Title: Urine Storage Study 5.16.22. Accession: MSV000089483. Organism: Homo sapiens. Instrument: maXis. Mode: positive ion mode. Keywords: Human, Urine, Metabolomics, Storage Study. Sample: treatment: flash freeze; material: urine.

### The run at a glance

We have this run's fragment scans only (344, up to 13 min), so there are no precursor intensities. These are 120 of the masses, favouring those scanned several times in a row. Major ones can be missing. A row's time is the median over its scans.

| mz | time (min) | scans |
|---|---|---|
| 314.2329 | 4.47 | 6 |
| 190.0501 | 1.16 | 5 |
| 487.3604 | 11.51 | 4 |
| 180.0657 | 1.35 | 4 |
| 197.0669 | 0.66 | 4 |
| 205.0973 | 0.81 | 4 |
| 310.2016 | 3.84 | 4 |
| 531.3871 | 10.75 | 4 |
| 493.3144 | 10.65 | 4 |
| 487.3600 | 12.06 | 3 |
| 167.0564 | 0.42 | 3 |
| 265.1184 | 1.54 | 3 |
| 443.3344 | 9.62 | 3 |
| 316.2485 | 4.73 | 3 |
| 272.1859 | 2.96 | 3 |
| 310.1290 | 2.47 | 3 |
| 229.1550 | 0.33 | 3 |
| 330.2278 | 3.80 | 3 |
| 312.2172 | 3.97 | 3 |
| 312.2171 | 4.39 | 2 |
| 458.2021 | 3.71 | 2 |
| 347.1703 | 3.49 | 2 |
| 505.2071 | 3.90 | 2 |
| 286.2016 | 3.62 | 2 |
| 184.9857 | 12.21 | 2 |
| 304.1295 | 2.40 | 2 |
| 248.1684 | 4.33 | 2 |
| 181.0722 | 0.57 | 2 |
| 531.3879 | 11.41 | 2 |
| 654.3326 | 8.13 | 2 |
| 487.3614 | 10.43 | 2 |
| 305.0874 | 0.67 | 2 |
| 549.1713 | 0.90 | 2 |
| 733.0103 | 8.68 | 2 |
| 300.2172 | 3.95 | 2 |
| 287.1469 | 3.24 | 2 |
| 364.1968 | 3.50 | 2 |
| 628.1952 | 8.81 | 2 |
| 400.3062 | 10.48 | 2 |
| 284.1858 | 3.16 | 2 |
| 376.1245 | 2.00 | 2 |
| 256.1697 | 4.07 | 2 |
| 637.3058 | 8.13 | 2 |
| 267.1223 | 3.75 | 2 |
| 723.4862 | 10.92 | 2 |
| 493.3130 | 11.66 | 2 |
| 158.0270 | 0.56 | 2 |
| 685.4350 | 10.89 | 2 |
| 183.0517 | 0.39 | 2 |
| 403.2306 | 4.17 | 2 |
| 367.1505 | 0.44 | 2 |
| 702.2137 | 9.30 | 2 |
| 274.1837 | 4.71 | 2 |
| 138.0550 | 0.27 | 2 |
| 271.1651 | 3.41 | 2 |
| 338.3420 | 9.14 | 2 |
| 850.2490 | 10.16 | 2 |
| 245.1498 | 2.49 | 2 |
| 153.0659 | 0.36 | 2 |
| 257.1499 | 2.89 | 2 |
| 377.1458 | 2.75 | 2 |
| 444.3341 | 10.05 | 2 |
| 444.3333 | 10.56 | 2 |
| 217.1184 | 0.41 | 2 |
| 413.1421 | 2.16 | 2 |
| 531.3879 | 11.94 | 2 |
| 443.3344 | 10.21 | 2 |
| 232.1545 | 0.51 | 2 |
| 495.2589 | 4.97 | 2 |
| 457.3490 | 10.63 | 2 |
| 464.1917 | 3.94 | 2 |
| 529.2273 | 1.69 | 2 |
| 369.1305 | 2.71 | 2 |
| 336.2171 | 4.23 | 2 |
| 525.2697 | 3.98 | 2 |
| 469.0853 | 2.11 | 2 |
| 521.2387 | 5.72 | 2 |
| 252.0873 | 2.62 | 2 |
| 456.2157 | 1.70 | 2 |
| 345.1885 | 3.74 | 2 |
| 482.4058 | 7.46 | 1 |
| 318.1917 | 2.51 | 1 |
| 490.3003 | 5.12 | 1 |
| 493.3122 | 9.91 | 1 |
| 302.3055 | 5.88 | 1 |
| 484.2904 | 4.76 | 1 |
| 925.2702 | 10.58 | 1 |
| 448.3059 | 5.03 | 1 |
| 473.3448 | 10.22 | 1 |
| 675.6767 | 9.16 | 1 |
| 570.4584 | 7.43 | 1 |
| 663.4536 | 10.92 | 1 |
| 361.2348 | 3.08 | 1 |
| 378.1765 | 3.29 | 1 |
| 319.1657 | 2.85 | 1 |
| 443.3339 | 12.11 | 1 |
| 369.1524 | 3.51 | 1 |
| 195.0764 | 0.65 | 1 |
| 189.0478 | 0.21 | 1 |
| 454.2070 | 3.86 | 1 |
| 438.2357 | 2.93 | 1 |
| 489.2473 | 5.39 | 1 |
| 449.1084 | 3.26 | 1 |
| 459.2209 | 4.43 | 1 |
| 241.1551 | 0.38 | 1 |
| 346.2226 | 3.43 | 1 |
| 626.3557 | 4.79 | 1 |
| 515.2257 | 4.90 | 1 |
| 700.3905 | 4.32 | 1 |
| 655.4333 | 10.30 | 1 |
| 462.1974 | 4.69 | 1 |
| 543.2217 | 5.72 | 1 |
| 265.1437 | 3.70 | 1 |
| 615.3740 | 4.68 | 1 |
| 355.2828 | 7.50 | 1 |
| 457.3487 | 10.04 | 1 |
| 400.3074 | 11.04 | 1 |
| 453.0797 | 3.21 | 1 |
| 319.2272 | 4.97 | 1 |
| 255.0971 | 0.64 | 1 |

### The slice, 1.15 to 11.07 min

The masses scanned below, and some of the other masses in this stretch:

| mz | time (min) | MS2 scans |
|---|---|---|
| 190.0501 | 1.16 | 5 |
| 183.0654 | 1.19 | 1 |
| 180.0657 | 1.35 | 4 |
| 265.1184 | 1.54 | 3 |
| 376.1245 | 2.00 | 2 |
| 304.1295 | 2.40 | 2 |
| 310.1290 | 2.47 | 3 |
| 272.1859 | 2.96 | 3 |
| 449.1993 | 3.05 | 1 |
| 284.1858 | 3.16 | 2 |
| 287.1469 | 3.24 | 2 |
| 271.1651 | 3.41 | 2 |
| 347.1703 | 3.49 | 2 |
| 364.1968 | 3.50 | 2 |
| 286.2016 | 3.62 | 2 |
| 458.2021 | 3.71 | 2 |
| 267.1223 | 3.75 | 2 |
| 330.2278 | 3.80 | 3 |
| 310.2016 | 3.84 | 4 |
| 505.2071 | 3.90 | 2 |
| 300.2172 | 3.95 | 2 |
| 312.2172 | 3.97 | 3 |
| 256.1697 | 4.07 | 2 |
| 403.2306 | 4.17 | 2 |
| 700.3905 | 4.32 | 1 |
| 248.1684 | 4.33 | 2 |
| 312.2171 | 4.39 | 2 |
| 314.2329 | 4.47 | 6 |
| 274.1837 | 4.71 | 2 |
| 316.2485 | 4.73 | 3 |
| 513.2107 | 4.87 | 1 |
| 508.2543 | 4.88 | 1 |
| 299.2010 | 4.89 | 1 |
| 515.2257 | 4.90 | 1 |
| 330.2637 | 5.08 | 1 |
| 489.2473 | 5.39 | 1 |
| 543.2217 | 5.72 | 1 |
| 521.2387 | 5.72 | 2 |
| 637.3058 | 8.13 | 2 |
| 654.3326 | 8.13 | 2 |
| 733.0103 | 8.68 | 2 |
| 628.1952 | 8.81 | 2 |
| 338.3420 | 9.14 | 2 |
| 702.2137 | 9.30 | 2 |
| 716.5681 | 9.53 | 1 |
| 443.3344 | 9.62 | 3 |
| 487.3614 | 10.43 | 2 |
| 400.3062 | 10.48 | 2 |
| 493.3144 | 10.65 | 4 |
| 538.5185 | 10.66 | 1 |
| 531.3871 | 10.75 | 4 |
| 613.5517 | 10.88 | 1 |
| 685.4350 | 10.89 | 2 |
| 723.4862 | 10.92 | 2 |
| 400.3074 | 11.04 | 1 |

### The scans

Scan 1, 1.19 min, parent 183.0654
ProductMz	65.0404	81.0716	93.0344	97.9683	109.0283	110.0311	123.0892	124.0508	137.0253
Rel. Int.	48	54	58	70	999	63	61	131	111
Ion formula probably C9H11O4+. Possibly formed in the source. Confidence 0.88.
Peak assignments: 109.0283 = C6H5O2+ loss of C3H6O2 | 93.0344 = C6H5O+ loss of C3H6O3

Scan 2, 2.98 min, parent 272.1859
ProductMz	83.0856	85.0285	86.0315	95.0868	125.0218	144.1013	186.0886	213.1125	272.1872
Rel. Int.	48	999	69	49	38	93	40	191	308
[M+H]+ of CAR 7:1, C14H25NO4 (rule-based lipid annotation).
Peak assignments: 272.1872 = precursor | 213.1125 = C11H17O4+ loss of C3H9N | 144.1013 = C7H14NO2+ loss of C7H12O2 | 85.0285 = C4H5O2+ loss of C10H21NO2 | 83.0856 = C6H11+ loss of C8H15NO4

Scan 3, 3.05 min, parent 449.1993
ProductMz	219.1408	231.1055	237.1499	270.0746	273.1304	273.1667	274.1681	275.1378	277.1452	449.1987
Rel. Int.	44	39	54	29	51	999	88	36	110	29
C18H34NaO11+; most likely C18H34O11 as [M+Na]+. No structure assigned. A better scan would help confirm this. Confidence 0.74.
Peak assignments: 449.1987 = precursor | 273.1667 = C12H26NaO5+ loss of C6H8O6 | 273.1304 = C11H22NaO6+ loss of C7H12O5

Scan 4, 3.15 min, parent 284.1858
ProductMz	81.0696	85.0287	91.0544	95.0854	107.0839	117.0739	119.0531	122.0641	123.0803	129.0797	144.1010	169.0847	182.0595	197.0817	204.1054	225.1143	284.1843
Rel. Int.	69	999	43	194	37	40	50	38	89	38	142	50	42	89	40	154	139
Composition C15H26NO4+; not identified further. Confidence 1.00. Likely class: Fatty Acyls.
Peak assignments: 284.1843 = precursor | 197.0817 = C10H13O4+ loss of C5H13N | 144.1010 = C7H14NO2+ loss of C8H12O2 | 123.0803 = C8H11O+ loss of C7H15NO3 | 95.0854 = C7H11+ loss of C8H15NO4 | 91.0544 = C7H7+ loss of C8H19NO4 | 85.0287 = C4H5O2+ loss of C11H21NO2 | 81.0696 = C6H9+

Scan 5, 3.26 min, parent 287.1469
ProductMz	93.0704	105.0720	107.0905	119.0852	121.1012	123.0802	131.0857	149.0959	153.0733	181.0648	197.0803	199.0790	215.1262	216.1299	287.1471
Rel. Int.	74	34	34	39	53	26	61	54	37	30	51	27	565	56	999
C12H24NaO6+; most likely C12H24O6 as [M+Na]+. No structure assigned. Confidence 0.90. Likely class: Carboxylic acids and derivatives.
Peak assignments: 287.1471 = precursor | 215.1262 = C9H20NaO4+ loss of C3H4O2 | 149.0959 = C10H13O+ | 131.0857 = C10H11+ | 123.0802 = C8H11O+ | 121.1012 = C9H13+ | 119.0852 = C9H11+ | 93.0704 = C7H9+
Ranked candidates for C12H24O6 [M+Na]+: 3-[2-[2-(2-propoxyethoxy)ethoxy]ethoxy]propanoic acid, CCCOCCOCCOCCOCCC(=O)O 0.10 | CC(O)COC(C)COC(C)COC(C)C(=O)O (in silico) 0.03 | none of these 0.87

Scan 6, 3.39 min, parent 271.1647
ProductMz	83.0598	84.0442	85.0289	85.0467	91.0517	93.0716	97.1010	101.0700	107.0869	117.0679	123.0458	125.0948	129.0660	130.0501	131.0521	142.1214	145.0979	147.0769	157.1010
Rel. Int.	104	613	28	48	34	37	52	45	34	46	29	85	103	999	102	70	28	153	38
C13H23N2O4+; most likely C13H22N2O4 as [M+H]+. No structure assigned. Confidence 0.93. Likely class: Carboxylic acids and derivatives.
Peak assignments: 147.0769 = C5H11N2O3+ loss of C8H12O | 130.0501 = C5H8NO3+ loss of C8H15NO | 129.0660 = C5H9N2O2+ loss of C8H14O2 | 101.0700 = C4H9N2O+ loss of C9H14O3 | 97.1010 = C7H13+ loss of C6H10N2O4 | 84.0442 = C4H6NO+ loss of C9H17NO3 | 83.0598 = C4H7N2+ loss of C9H16O4

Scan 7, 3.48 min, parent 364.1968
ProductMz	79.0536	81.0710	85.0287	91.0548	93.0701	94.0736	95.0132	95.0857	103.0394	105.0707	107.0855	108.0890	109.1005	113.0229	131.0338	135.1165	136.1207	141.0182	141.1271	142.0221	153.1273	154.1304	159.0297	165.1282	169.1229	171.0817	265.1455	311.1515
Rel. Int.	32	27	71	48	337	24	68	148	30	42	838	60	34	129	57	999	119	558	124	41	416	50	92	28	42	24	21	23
C16H30NO8+; most likely C16H26O8 as [M+NH4]+. No structure assigned. Confidence 0.97. Likely class: Organooxygen compounds.
Peak assignments: 169.1229 = C10H17O2+ loss of C6H13NO6 | 159.0297 = C6H7O5+ | 153.1273 = C10H17O+ | 141.1271 = C9H17O+ | 141.0182 = C6H5O4+ | 135.1165 = C10H15+ | 131.0338 = C5H7O4+ | 113.0229 = C5H5O3+ | 107.0855 = C8H11+ | 105.0707 = C8H9+ | 95.0857 = C7H11+ | 95.0132 = C5H3O2+ | 93.0701 = C7H9+ | 91.0548 = C7H7+ | 85.0287 = C4H5O2+

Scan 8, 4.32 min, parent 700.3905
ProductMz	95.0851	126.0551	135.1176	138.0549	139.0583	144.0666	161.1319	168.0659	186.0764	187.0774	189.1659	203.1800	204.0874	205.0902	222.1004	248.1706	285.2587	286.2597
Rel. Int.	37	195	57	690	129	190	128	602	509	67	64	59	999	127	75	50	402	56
Composition C35H58NO13+; not identified further. Confidence 0.92. Likely class: Steroids and steroid derivatives.
Peak assignments: 285.2587 = C21H33+ | 204.0874 = C8H14NO5+ | 203.1800 = C15H23+ | 186.0764 = C8H12NO4+ | 168.0659 = C8H10NO3+ | 161.1319 = C12H17+ | 138.0549 = C7H8NO2+ | 135.1176 = C10H15+ | 126.0551 = C6H8NO2+

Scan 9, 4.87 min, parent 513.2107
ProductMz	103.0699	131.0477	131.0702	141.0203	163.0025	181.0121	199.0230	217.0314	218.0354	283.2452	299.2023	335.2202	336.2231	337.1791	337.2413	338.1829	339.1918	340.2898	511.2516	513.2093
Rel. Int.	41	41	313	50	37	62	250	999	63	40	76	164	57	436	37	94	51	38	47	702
C26H34NaO9+; most likely C26H34O9 as [M+Na]+. No structure assigned. Confidence 0.94.
Peak assignments: 513.2093 = precursor | 339.1918 = C20H28NaO3+ loss of C6H6O6 | 337.1791 = C22H25O3+ loss of C4H9NaO6 | 217.0314 = C6H10NaO7+ | 199.0230 = C8H7O6+ | 131.0702 = C6H11O3+ | 131.0477 = C7H8NaO+

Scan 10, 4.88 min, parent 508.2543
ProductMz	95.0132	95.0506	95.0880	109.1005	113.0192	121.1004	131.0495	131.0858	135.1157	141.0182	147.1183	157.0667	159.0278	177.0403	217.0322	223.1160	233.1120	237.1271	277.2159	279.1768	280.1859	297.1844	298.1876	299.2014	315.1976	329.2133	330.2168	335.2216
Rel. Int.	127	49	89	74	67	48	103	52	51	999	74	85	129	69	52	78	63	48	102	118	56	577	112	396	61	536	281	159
Elutes with scan 9, and together they fit one molecule, C26H34O9, as [M+Na]+ there and [M+NH4]+ here. So this ion is probably C26H38NO9+.
Peak assignments: 335.2216 = C20H31O4+ loss of C6H7NO5 | 329.2133 = C24H27N+• | 299.2014 = C20H27O2+ | 297.1844 = C20H25O2+ | 277.2159 = C18H29O2+ | 237.1271 = C17H17O+ | 177.0403 = C6H9O6+ | 159.0278 = C6H7O5+ | 141.0182 = C6H5O4+ | 131.0858 = C10H11+ | 131.0495 = C9H7O+ | 121.1004 = C9H13+ | 109.1005 = C8H13+ | 95.0132 = C5H3O2+

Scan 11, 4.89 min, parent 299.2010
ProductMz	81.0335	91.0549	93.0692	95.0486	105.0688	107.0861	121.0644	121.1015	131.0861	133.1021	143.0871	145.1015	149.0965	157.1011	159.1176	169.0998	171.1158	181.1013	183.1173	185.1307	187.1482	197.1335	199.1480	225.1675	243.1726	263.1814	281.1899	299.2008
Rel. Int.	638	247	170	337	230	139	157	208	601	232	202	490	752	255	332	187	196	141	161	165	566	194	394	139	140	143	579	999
Composition C20H27O2+; not identified further. Confidence 1.00.
Peak assignments: 299.2008 = precursor | 281.1899 = C20H25O+ loss of H2O | 199.1480 = C15H19+ loss of C5H8O2 | 187.1482 = C14H19+ loss of C6H8O2 | 183.1173 = C14H15+ loss of C6H12O2 | 181.1013 = C14H13+ loss of C6H14O2 | 159.1176 = C12H15+ loss of C8H12O2 | 157.1011 = C12H13+ loss of C8H14O2 | 149.0965 = C10H13O+ loss of C10H14O | 145.1015 = C11H13+ loss of C9H14O2 | 133.1021 = C10H13+ loss of C10H14O2 | 131.0861 = C10H11+ loss of C10H16O2 | 121.1015 = C9H13+ loss of C11H14O2 | 121.0644 = C8H9O+ loss of C12H18O | 107.0861 = C8H11+ loss of C12H16O2 | 95.0486 = C6H7O+ | 93.0692 = C7H9+ | 91.0549 = C7H7+ | 81.0335 = C5H5O+

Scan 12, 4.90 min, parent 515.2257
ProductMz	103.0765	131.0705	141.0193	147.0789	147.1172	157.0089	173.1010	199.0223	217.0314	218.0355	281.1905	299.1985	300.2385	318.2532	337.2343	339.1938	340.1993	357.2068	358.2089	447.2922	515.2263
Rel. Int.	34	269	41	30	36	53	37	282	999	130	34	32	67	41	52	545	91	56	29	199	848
C26H36NaO9+; most likely C26H36O9 as [M+Na]+. No structure assigned. Confidence 0.92.
Peak assignments: 515.2263 = precursor | 357.2068 = C22H29O4+ loss of C4H7NaO5 | 339.1938 = C20H28NaO3+ loss of C6H8O6 | 217.0314 = C6H10NaO7+ | 131.0705 = C6H11O3+

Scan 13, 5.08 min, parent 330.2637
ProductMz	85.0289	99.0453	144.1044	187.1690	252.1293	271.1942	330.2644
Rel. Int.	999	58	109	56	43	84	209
Composition C18H36NO4+; not identified further. Confidence 1.00. Likely class: Fatty Acyls.
Peak assignments: 330.2644 = precursor | 187.1690 = C11H23O2+ loss of C7H13NO2 | 85.0289 = C4H5O2+

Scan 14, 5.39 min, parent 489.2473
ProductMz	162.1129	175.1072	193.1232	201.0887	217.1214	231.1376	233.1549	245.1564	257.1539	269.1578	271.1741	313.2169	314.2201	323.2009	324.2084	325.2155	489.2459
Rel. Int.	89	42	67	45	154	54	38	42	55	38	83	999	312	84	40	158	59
Ion formula probably C27H37O8+. Confidence 0.77.
Peak assignments: 489.2459 = precursor | 325.2155 = C22H29O2+ loss of C5H8O6 | 323.2009 = C22H27O2+ loss of C5H10O6 | 313.2169 = C21H29O2+ loss of C6H8O6 | 257.1539 = C17H21O2+ | 231.1376 = C15H19O2+ | 217.1214 = C14H17O2+ | 193.1232 = C12H17O2+

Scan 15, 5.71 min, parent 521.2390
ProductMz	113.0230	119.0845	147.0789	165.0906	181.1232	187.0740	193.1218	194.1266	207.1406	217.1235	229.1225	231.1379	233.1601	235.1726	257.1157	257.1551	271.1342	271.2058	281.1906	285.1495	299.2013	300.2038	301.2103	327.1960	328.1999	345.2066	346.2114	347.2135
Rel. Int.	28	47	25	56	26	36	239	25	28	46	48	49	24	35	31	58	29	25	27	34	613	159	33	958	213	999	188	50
C27H37O10+; most likely C27H36O10 as [M+H]+. No structure assigned. Confidence 0.94.
Peak assignments: 345.2066 = C21H29O4+ loss of C6H8O6 | 327.1960 = C21H27O3+ loss of C6H10O7 | 299.2013 = C20H27O2+ | 231.1379 = C15H19O2+ | 229.1225 = C15H17O2+ | 193.1218 = C12H17O2+ | 165.0906 = C10H13O2+
Ranked candidates for C27H36O10 [M+H]+: CCCCCc1cc(O)c2c(c1)OC(C)(C)C1CCC(C(=O)OC3OC(C(=O)O)C(O)C(O)C3O)=CC21 0.42 | CCCCCc1cc(OC2OC(C(=O)O)C(O)C(O)C2O)c2c(c1)OC(C)(C)C1CCC(C(=O)O)=CC21 0.05 | none of these 0.53

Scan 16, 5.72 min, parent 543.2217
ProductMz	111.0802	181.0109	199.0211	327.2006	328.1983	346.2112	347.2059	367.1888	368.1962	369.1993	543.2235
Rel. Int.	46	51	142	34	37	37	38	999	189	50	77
Comes out with scan 15, and the two masses fit one molecule, C27H36O10, as [M+H]+ there and [M+Na]+ here. That would make the ion C27H36NaO10+.
Peak assignments: 543.2235 = precursor | 368.1962 = C21H29NaO4+• | 367.1888 = C21H28NaO4+ loss of C6H8O6 | 199.0211 = C6H8NaO6+ | 181.0109 = C6H6NaO5+ | 111.0802 = C7H11O+

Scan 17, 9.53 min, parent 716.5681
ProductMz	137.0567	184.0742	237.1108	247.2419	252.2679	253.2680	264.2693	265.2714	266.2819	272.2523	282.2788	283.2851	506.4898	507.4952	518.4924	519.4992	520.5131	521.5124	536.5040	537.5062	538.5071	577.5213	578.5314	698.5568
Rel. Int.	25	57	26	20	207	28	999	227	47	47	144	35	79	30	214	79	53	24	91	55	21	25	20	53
C40H78NO9+; most likely C40H77NO9 as [M+H]+. No structure assigned. Confidence 0.99. Likely class: Sphingolipids.
Peak assignments: 698.5568 = C40H76NO8+ loss of H2O | 536.5040 = C34H66NO3+ loss of C6H12O6 | 518.4924 = C34H64NO2+ loss of C6H14O7 | 282.2788 = C18H36NO+ | 264.2693 = C18H34N+ | 252.2679 = C17H34N+

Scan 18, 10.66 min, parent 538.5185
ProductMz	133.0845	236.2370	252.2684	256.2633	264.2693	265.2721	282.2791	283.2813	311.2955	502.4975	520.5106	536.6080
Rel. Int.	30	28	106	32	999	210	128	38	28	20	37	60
Fragments are those of a ceramide. Mass fits Cer 18:1;O2/16:0, C34H67NO3, as [M+H]+. Double-bond positions are not determined.
Peak assignments: 282.2791 = C18H36NO+ | 264.2693 = C18H34N+ | 252.2684 = C17H34N+

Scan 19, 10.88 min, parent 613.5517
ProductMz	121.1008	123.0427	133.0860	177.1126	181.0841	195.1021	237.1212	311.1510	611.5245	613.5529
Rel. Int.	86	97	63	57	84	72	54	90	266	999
Fragments with one fitting formula: 133.0860 C6H13O3+, 121.1008 C9H13+. Formula: undetermined. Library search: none.

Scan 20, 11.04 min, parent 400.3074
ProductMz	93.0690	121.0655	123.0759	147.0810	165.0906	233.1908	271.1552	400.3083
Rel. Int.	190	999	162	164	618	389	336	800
C22H42NO5+; most likely C22H38O5 as [M+NH4]+. No structure assigned. Confidence 0.96.
Peak assignments: 400.3083 = precursor | 165.0906 = C10H13O2+ | 147.0810 = C10H11O+ | 121.0655 = C8H9O+ | 93.0690 = C7H9+
Ranked candidates for C22H38O5 [M+NH4]+: Triton X-45(n=4), CC(C)(C)CC(C)(C)c1ccc(OCCOCCOCCOCCO)cc1 0.41 | none of these 0.59

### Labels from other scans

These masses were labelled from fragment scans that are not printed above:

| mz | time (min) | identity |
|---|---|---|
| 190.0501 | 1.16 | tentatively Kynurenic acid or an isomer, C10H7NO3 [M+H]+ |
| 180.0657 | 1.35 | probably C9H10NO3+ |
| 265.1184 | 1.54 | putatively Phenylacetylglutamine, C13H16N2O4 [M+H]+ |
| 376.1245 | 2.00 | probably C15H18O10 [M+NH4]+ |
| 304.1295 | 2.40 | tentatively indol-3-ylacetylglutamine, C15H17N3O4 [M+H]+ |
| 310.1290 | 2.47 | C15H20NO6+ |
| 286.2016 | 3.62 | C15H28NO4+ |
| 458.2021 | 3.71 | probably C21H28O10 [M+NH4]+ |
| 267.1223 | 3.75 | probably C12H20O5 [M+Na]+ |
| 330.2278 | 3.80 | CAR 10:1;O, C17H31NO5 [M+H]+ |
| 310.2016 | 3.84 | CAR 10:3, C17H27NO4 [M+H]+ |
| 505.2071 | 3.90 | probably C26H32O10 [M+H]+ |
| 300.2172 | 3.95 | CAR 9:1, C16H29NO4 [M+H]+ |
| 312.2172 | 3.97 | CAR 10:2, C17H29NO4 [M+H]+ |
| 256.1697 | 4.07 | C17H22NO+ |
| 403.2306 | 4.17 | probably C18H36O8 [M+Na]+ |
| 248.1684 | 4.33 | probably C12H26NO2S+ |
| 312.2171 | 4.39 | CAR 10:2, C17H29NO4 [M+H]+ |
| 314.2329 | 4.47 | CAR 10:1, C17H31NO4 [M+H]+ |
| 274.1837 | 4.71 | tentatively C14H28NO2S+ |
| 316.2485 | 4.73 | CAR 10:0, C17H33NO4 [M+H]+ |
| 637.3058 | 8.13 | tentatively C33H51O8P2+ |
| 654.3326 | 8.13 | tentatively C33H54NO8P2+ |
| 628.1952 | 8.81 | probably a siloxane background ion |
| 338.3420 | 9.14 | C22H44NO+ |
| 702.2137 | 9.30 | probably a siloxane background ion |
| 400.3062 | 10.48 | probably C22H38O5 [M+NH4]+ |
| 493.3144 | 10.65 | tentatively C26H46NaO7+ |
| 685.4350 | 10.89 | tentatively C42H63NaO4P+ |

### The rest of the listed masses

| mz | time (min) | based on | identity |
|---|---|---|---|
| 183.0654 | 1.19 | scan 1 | tentatively C9H11O4+ |
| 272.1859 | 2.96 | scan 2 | CAR 7:1, C14H25NO4 [M+H]+ |
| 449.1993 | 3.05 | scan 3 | probably C18H34O11 [M+Na]+ |
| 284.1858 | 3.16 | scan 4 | C15H26NO4+ |
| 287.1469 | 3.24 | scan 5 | probably C12H24O6 [M+Na]+ |
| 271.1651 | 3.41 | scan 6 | probably C13H22N2O4 [M+H]+ |
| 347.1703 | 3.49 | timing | probably [M+H]+ of the molecule that gives 364.1968 (C16H26O8) |
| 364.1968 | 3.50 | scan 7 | probably C16H26O8 [M+NH4]+ |
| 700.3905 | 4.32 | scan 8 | C35H58NO13+ |
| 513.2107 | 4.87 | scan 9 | probably C26H34O9 [M+Na]+ |
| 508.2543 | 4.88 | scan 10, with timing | probably [M+NH4]+ of the molecule that gives 513.2107 (C26H34O9) |
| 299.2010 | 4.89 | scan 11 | C20H27O2+ |
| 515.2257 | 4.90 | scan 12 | probably C26H36O9 [M+Na]+ |
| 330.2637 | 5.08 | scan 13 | C18H36NO4+ |
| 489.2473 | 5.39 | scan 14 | tentatively C27H37O8+ |
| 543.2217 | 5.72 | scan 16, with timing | probably [M+Na]+ of the molecule that gives 521.2387 (C27H36O10) |
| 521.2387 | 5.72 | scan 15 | probably C27H36O10 [M+H]+ |
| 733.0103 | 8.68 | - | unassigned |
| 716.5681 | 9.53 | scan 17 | probably C40H77NO9 [M+H]+ |
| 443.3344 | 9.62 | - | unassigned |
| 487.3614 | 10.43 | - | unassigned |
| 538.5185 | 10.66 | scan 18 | Cer 18:1;O2/16:0, C34H67NO3 [M+H]+ |
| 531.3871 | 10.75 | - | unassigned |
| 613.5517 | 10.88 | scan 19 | unassigned |
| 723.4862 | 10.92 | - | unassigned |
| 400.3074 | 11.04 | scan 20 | probably C22H38O5 [M+NH4]+ |

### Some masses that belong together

- At 3.50 min, 2 masses probably come from one molecule, C16H26O8: 364.1968 [M+NH4]+ and 347.1703 [M+H]+.
- At 4.87 min, 2 masses probably come from one molecule, C26H34O9: 513.2107 [M+Na]+ and 508.2543 [M+NH4]+.
- At 5.72 min, 2 masses probably come from one molecule, C27H36O10: 521.2387 [M+H]+ and 543.2217 [M+Na]+.